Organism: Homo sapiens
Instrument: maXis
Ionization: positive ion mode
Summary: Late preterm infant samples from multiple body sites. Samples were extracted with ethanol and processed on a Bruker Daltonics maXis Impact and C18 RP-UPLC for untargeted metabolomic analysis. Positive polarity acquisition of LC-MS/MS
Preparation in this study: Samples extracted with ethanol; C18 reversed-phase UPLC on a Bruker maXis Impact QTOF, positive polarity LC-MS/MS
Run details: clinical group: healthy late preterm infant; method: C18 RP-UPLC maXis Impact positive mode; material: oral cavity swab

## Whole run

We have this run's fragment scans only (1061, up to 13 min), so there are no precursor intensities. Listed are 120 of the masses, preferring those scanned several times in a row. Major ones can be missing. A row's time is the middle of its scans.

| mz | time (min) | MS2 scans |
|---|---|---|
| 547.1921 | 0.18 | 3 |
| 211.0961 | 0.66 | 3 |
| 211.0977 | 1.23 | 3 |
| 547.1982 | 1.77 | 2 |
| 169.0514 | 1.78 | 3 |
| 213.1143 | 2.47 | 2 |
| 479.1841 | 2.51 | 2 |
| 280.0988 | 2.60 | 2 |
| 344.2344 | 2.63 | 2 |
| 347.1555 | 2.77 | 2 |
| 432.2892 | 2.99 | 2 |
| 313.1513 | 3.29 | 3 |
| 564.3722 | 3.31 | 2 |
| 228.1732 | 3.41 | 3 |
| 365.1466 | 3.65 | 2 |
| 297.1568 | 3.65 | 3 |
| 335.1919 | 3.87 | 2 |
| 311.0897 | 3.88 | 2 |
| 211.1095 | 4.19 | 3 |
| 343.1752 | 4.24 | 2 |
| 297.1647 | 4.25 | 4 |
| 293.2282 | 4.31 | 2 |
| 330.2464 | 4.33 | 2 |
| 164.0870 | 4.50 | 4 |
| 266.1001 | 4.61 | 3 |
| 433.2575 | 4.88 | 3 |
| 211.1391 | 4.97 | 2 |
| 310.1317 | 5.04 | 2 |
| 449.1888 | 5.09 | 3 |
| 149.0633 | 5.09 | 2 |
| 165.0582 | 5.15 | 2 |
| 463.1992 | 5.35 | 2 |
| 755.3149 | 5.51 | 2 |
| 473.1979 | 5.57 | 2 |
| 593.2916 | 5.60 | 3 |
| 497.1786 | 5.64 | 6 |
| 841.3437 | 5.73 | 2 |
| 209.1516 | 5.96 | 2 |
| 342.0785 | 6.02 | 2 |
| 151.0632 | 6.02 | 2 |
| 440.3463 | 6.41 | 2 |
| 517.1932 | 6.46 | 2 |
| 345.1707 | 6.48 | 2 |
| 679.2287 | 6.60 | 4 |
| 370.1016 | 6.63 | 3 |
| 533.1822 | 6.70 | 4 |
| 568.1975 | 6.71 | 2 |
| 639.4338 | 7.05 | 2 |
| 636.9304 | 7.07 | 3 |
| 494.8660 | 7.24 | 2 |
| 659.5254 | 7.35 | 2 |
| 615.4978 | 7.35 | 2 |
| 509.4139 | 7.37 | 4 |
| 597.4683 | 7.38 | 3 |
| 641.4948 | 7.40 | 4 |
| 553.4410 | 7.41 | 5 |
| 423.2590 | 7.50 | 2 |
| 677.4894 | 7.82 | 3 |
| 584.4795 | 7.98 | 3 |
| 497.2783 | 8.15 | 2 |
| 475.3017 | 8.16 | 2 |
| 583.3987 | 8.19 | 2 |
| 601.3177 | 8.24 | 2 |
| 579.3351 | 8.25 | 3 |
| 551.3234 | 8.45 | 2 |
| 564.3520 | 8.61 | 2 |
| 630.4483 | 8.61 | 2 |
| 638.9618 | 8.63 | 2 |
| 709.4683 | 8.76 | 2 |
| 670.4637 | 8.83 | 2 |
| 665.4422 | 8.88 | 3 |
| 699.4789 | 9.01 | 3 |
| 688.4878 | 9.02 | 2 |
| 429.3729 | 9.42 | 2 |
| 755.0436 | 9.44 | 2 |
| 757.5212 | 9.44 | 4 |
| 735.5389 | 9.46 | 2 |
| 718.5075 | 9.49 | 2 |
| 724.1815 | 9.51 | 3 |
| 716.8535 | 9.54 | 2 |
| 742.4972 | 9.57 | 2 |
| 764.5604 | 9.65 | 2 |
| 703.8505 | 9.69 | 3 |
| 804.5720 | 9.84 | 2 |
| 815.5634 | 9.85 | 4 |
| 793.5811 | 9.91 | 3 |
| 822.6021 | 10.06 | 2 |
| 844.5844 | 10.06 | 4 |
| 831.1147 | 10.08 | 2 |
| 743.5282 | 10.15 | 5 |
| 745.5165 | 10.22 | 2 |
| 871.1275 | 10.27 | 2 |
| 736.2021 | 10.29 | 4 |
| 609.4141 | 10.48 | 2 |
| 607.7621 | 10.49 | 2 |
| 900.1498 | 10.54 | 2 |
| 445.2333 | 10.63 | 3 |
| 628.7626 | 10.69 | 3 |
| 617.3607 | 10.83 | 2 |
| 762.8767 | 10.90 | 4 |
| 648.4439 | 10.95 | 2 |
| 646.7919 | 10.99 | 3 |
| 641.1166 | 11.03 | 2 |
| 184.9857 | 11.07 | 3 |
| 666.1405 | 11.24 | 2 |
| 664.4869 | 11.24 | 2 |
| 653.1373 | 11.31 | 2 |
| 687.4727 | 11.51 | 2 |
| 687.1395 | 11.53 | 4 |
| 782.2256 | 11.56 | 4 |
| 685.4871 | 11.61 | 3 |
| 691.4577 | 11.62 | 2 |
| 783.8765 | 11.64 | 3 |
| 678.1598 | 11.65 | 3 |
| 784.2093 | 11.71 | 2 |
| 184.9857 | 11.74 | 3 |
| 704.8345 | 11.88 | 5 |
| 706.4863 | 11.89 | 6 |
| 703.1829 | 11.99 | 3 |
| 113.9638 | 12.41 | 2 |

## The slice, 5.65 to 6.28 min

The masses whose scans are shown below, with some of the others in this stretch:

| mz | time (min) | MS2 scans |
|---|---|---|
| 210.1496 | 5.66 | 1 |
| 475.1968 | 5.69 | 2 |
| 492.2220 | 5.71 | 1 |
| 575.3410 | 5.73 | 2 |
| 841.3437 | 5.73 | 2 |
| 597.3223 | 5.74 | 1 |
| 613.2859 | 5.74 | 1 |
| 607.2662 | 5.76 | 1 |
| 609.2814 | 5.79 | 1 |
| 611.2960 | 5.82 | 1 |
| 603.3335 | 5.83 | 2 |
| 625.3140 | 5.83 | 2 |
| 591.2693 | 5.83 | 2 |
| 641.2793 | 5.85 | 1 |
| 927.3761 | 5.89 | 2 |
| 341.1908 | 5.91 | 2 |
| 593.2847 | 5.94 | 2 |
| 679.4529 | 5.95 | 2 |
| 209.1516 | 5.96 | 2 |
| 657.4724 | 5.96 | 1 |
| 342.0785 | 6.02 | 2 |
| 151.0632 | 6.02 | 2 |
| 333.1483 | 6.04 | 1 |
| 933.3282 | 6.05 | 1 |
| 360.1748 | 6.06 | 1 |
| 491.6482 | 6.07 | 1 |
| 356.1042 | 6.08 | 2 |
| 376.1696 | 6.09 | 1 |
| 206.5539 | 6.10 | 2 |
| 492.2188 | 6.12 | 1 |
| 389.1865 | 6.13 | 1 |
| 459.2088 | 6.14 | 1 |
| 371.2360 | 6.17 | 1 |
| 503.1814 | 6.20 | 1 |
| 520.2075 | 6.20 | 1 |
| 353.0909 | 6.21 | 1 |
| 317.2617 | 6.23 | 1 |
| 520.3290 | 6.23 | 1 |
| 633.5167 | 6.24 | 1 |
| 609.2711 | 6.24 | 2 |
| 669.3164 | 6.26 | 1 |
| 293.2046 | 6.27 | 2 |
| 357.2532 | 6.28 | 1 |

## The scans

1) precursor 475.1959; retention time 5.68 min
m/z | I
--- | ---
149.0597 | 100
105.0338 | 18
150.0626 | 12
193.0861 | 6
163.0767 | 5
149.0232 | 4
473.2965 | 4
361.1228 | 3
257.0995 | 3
C25H31O9+; most likely C25H30O9 as [M+H]+. No structure assigned. This ion alone may not settle the call. Confidence 0.86.
Fragment ions:
  105.0338 = C7H5O+
  149.0232 = C8H5O3+
  149.0597 = C9H9O2+
  163.0767 = C10H11O2+
  193.0861 = C11H13O3+

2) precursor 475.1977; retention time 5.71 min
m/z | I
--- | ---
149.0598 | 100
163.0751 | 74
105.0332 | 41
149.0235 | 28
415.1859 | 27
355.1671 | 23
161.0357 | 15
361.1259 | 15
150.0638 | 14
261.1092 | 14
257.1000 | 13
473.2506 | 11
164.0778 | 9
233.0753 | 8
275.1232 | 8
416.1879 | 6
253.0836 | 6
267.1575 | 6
C25H31O9+; most likely C25H30O9 as [M+H]+. No structure assigned. This ion alone may not settle the call. Confidence 0.84.
Fragment ions:
  105.0332 = C7H5O+
  149.0235 = C8H5O3+
  149.0598 = C9H9O2+
  163.0751 = C10H11O2+
  253.0836 = C16H13O3+
  257.1000 = C12H17O6+
  267.1575 = C15H23O4+
  361.1259 = C19H21O7+ loss of C6H10O2

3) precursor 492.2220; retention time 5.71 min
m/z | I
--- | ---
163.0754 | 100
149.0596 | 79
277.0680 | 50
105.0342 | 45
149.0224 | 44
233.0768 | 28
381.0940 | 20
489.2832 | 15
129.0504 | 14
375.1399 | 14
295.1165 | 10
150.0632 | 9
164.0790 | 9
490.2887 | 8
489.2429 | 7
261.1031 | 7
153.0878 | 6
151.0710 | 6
Comes out with scan 1, and together they fit one molecule, C25H30O9, as [M+H]+ there and [M+NH4]+ here. The ion is then C25H34NO9+.
Fragment ions:
  105.0342 = C7H5O+
  149.0224 = C8H5O3+
  149.0596 = C9H9O2+
  163.0754 = C10H11O2+
  277.0680 = C14H13O6+
  295.1165 = C15H19O6+ loss of C10H15NO3

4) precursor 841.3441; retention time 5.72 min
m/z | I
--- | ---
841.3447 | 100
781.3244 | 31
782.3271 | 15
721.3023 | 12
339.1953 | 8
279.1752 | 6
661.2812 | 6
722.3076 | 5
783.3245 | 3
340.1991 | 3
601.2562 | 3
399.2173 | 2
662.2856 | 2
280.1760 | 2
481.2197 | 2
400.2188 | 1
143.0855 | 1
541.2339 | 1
Losses from the precursor: C2H4O2 to 781.3244, C6H12O6 to 661.2812.

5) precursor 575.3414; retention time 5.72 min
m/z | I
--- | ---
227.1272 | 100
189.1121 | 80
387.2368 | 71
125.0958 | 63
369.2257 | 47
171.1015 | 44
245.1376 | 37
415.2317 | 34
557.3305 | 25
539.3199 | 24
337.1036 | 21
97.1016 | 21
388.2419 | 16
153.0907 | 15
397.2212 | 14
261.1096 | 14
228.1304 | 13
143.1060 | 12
Tentative composition C29H51O11+.
Fragment ions:
  97.1016 = C7H13+
  125.0958 = C8H13O+
  143.1060 = C8H15O2+
  153.0907 = C9H13O2+
  171.1015 = C9H15O3+
  189.1121 = C9H17O4+
  227.1272 = C12H19O4+
  245.1376 = C12H21O5+
  261.1096 = C15H17O4+
  369.2257 = C20H33O6+
  387.2368 = C20H35O7+ loss of C9H16O4
  397.2212 = C21H33O7+ loss of C8H18O4
  415.2317 = C21H35O8+ loss of C8H16O3
  539.3199 = C29H47O9+ loss of 2 H2O
  557.3305 = C29H49O10+ loss of H2O

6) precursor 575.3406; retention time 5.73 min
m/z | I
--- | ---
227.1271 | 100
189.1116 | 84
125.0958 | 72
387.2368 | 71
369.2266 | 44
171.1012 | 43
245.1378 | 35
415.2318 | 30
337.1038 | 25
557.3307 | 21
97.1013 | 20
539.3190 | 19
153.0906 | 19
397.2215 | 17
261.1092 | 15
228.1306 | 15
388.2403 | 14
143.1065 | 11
Tentative composition C29H51O11+.
Fragment ions:
  97.1013 = C7H13+
  125.0958 = C8H13O+
  143.1065 = C8H15O2+
  153.0906 = C9H13O2+
  171.1012 = C9H15O3+
  189.1116 = C9H17O4+
  227.1271 = C12H19O4+
  245.1378 = C12H21O5+
  369.2266 = C20H33O6+
  387.2368 = C20H35O7+ loss of C9H16O4
  397.2215 = C21H33O7+ loss of C8H18O4
  415.2318 = C21H35O8+ loss of C8H16O3
  539.3190 = C29H47O9+ loss of 2 H2O
  557.3307 = C29H49O10+ loss of H2O

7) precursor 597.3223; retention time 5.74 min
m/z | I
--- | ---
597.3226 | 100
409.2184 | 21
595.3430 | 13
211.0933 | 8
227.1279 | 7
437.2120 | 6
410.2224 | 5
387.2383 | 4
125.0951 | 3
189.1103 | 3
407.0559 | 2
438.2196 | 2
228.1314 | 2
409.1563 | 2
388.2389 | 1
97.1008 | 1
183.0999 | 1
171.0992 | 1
Tentative composition C29H50NaO11+.
Fragment ions:
  97.1008 = C7H13+
  171.0992 = C7H16NaO3+
  189.1103 = C9H17O4+
  211.0933 = C9H16NaO4+
  437.2120 = C21H34NaO8+ loss of C8H16O3
  597.3226 = precursor

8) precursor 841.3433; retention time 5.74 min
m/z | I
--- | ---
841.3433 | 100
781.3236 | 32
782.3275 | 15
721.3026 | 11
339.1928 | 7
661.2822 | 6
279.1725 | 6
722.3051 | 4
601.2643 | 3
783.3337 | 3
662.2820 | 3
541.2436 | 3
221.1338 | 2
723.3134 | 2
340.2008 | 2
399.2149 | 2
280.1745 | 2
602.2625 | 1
Losses from the precursor: C2H4O2 to 781.3236, C6H12O6 to 661.2822.

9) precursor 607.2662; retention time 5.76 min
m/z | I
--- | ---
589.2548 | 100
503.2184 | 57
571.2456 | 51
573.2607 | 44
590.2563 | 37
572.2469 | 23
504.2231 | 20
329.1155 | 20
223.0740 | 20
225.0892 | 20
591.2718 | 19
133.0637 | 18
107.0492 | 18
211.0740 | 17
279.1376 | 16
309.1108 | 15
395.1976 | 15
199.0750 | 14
Losses from the precursor: H2O to 589.2548, 2 H2O to 571.2456. Candidate ion formulas, none certain: C33H39N2O9+, score 0.59. The first would be C33H38N2O9 as [M+H]+. Under C33H39N2O9+: fragment formulas: 589.2548 C33H37N2O8+, 571.2456 C33H35N2O7+, 503.2184 C29H31N2O6+, 199.0750 C13H11O2+, 133.0637 C9H9O+, 107.0492 C7H7O+.

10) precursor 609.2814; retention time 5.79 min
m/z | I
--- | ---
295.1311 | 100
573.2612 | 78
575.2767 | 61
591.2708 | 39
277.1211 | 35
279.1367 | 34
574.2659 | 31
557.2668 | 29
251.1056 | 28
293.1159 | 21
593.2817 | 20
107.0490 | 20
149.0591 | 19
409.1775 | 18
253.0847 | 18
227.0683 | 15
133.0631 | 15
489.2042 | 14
Losses from the precursor: H2O to 591.2708, 2 H2O to 573.2612. Candidate ion formulas, none certain: C33H41N2O9+, score 0.27.

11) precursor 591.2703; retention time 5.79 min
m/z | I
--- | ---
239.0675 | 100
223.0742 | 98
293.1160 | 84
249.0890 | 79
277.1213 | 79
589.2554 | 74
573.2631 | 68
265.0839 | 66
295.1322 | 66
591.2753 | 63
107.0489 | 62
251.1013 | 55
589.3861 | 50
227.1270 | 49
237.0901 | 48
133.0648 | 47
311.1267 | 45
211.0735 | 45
Losses from the precursor: H2O to 573.2631. Candidate ion formulas, none certain: C33H39N2O8+, score 0.17.

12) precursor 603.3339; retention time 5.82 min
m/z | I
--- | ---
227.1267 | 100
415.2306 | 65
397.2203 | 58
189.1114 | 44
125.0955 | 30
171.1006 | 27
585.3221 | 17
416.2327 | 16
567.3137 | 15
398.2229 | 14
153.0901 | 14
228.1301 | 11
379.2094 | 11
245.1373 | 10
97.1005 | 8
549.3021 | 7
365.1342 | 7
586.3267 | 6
Tentative composition C30H51O12+. This ion alone may not settle the call. Confidence 0.88.
Fragment ions:
  97.1005 = C7H13+
  125.0955 = C8H13O+
  153.0901 = C9H13O2+
  171.1006 = C9H15O3+
  189.1114 = C9H17O4+
  227.1267 = C12H19O4+
  245.1373 = C12H21O5+
  379.2094 = C21H31O6+
  397.2203 = C21H33O7+
  415.2306 = C21H35O8+ loss of C9H16O4
  549.3021 = C30H45O9+ loss of 3 H2O
  567.3137 = C30H47O10+ loss of 2 H2O
  585.3221 = C30H49O11+ loss of H2O

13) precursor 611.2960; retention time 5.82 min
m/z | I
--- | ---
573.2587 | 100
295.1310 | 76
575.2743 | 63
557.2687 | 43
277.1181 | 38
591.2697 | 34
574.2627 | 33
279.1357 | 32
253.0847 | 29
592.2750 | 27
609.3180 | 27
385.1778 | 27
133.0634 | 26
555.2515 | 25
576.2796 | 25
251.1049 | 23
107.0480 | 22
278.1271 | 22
Losses from the precursor: 2 H2O to 575.2743, 3 H2O to 557.2687.

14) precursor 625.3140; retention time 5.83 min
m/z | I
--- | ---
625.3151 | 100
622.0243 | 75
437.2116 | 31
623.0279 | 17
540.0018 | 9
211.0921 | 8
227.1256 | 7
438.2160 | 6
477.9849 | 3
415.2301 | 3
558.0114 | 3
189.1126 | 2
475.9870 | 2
Tentative composition C30H50NaO12+. A better scan would help confirm this.

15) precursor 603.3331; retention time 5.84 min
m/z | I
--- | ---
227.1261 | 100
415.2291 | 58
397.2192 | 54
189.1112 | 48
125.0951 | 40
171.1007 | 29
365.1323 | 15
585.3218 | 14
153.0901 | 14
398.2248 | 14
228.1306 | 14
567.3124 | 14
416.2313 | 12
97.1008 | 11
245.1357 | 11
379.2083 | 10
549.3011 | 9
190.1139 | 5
The ion is C30H51O12+. This ion alone may not settle the call. Confidence 0.90.
Fragment ions:
  97.1008 = C7H13+
  125.0951 = C8H13O+
  153.0901 = C9H13O2+
  171.1007 = C9H15O3+
  189.1112 = C9H17O4+
  227.1261 = C12H19O4+
  245.1357 = C19H17+
  379.2083 = C21H31O6+
  397.2192 = C21H33O7+
  415.2291 = C21H35O8+ loss of C9H16O4
  549.3011 = C30H45O9+ loss of 3 H2O
  567.3124 = C30H47O10+ loss of 2 H2O
  585.3218 = C30H49O11+ loss of H2O

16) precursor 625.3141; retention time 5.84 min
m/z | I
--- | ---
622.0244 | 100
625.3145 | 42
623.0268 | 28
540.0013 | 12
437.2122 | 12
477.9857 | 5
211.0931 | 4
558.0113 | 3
Tentative composition C30H50NaO12+. A better scan would help confirm this. Much of the strong signal is not assigned to this ion.

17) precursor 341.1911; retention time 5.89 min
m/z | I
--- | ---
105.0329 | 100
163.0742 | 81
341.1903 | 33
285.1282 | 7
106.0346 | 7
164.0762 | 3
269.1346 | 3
Candidate ion formulas, none certain: C17H29N2O3S+, score 0.08.

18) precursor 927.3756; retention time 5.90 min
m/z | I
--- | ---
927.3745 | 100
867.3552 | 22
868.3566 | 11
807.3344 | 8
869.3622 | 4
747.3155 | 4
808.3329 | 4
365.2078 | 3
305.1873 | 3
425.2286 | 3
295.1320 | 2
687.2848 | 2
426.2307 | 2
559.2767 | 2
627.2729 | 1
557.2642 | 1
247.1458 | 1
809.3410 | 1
Losses from the precursor: C2H4O2 to 867.3552, C6H12O6 to 747.3155.

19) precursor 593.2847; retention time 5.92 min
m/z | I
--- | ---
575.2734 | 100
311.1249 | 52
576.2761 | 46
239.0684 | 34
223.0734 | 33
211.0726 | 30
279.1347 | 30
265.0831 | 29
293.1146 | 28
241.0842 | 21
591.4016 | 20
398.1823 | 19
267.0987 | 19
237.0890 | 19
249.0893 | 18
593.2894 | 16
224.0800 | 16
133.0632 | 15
Tentative composition C38H41O6+. A better scan would help confirm this. Confidence 0.65.
Fragment ions:
  133.0632 = C9H9O+
  223.0734 = C15H11O2+
  237.0890 = C16H13O2+
  239.0684 = C15H11O3+
  241.0842 = C15H13O3+
  249.0893 = C17H13O2+
  293.1146 = C19H17O3+
  311.1249 = C19H19O4+
  575.2734 = C38H39O5+ loss of H2O
  593.2894 = precursor

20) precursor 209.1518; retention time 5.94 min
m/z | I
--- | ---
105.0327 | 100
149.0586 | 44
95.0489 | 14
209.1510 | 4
Tentative composition C13H21O2+. A better scan would help confirm this. Confidence 0.86.
Fragment ions:
  95.0489 = C6H7O+ loss of C7H14O
  105.0327 = C7H5O+

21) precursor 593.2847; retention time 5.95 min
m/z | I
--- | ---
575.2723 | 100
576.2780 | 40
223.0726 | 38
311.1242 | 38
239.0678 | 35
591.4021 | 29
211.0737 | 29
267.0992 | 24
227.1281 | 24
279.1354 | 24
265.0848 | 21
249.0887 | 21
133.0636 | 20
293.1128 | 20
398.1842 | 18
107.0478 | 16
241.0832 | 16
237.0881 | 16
Tentative composition C38H41O6+. A better scan would help confirm this.

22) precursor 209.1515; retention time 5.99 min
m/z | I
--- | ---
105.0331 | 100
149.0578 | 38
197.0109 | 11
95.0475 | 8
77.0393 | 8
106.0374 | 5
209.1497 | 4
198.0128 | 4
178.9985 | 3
The ion is C13H21O2+. A better scan would help confirm this. Confidence 0.93.
Fragment ions:
  77.0393 = C6H5+ loss of C7H16O2
  95.0475 = C6H7O+ loss of C7H14O
  105.0331 = C7H5O+

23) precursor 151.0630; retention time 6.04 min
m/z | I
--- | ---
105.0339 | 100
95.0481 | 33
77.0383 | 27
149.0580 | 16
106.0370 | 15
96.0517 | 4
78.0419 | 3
C6H7N4O+; most likely C6H6N4O as [M+H]+. No structure assigned. A better scan would help confirm this. Confidence 0.84.

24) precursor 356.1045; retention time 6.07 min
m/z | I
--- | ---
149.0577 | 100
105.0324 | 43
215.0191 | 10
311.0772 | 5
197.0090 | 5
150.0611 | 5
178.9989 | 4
Candidate ion formulas, none certain: C15H19FN3O4S+, score 0.46; C12H19N3NaO8+, score 0.09.

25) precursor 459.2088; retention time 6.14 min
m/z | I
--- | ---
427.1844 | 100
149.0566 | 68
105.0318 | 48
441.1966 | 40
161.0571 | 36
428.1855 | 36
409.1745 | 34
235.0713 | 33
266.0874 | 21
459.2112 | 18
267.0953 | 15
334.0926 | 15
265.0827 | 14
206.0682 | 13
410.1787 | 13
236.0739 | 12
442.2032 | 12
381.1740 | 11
Losses from the precursor: H2O to 441.1966, CH4O to 427.1844. Candidate ion formulas, none certain: C19H31N4O9+, score 0.23.

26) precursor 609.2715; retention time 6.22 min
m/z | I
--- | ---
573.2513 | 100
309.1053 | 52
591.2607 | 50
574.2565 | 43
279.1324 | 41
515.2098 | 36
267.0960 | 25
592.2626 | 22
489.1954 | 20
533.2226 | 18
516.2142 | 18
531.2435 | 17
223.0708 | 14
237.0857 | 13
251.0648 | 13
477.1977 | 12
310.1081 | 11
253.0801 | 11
Losses from the precursor: H2O to 591.2607, 2 H2O to 573.2513. Candidate ion formulas, none certain: C35H37N4O6+, score 0.17.

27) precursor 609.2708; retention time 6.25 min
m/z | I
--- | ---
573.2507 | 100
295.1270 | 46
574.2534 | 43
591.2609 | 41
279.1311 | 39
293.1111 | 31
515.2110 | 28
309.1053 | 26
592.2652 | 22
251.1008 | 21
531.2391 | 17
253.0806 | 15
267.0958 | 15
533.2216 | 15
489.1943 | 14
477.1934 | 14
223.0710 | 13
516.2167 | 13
Losses from the precursor: H2O to 591.2609, 2 H2O to 573.2507. Candidate ion formulas, none certain: C27H46O13P+, score 0.22.

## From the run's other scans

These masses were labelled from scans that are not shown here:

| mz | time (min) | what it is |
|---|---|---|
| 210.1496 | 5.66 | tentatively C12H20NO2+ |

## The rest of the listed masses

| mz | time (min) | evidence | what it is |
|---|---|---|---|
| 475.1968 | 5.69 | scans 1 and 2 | probably C25H30O9 [M+H]+ |
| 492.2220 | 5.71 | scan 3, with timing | probably [M+NH4]+ of the molecule that gives 475.1968 (C25H30O9) |
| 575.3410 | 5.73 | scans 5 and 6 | tentatively C29H51O11+ |
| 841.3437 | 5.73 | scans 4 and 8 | unknown |
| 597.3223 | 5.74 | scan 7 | tentatively C29H50NaO11+ |
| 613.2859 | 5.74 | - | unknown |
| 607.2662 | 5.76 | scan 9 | unknown |
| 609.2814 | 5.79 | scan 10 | unknown |
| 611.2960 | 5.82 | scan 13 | unknown |
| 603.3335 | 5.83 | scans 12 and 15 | tentatively C30H51O12+ |
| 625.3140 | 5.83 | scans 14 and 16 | tentatively C30H50NaO12+ |
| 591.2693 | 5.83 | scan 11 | unknown |
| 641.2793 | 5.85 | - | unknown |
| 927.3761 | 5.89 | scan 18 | unknown |
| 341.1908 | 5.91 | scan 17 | unknown |
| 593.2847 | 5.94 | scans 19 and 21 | tentatively C38H41O6+ |
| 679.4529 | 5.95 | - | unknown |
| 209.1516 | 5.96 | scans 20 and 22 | tentatively C13H21O2+ |
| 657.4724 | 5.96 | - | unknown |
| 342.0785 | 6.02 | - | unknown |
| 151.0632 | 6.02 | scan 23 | probably C6H6N4O [M+H]+ |
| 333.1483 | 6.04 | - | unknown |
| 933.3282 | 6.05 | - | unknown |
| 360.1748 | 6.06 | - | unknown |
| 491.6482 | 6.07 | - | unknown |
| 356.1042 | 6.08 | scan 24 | unknown |
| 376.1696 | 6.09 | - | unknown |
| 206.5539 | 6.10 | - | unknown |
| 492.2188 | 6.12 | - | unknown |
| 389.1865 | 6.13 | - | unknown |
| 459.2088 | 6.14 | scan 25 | unknown |
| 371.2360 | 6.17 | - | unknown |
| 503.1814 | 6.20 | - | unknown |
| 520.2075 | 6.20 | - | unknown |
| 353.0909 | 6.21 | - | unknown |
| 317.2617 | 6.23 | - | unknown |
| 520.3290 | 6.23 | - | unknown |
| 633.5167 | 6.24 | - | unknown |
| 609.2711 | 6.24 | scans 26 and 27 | unknown |
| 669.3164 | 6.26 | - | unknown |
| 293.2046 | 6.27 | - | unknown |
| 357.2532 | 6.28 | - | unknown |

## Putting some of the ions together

- At 5.69 min, 2 masses probably come from one molecule, C25H30O9: 475.1968 [M+H]+ and 492.2220 [M+NH4]+.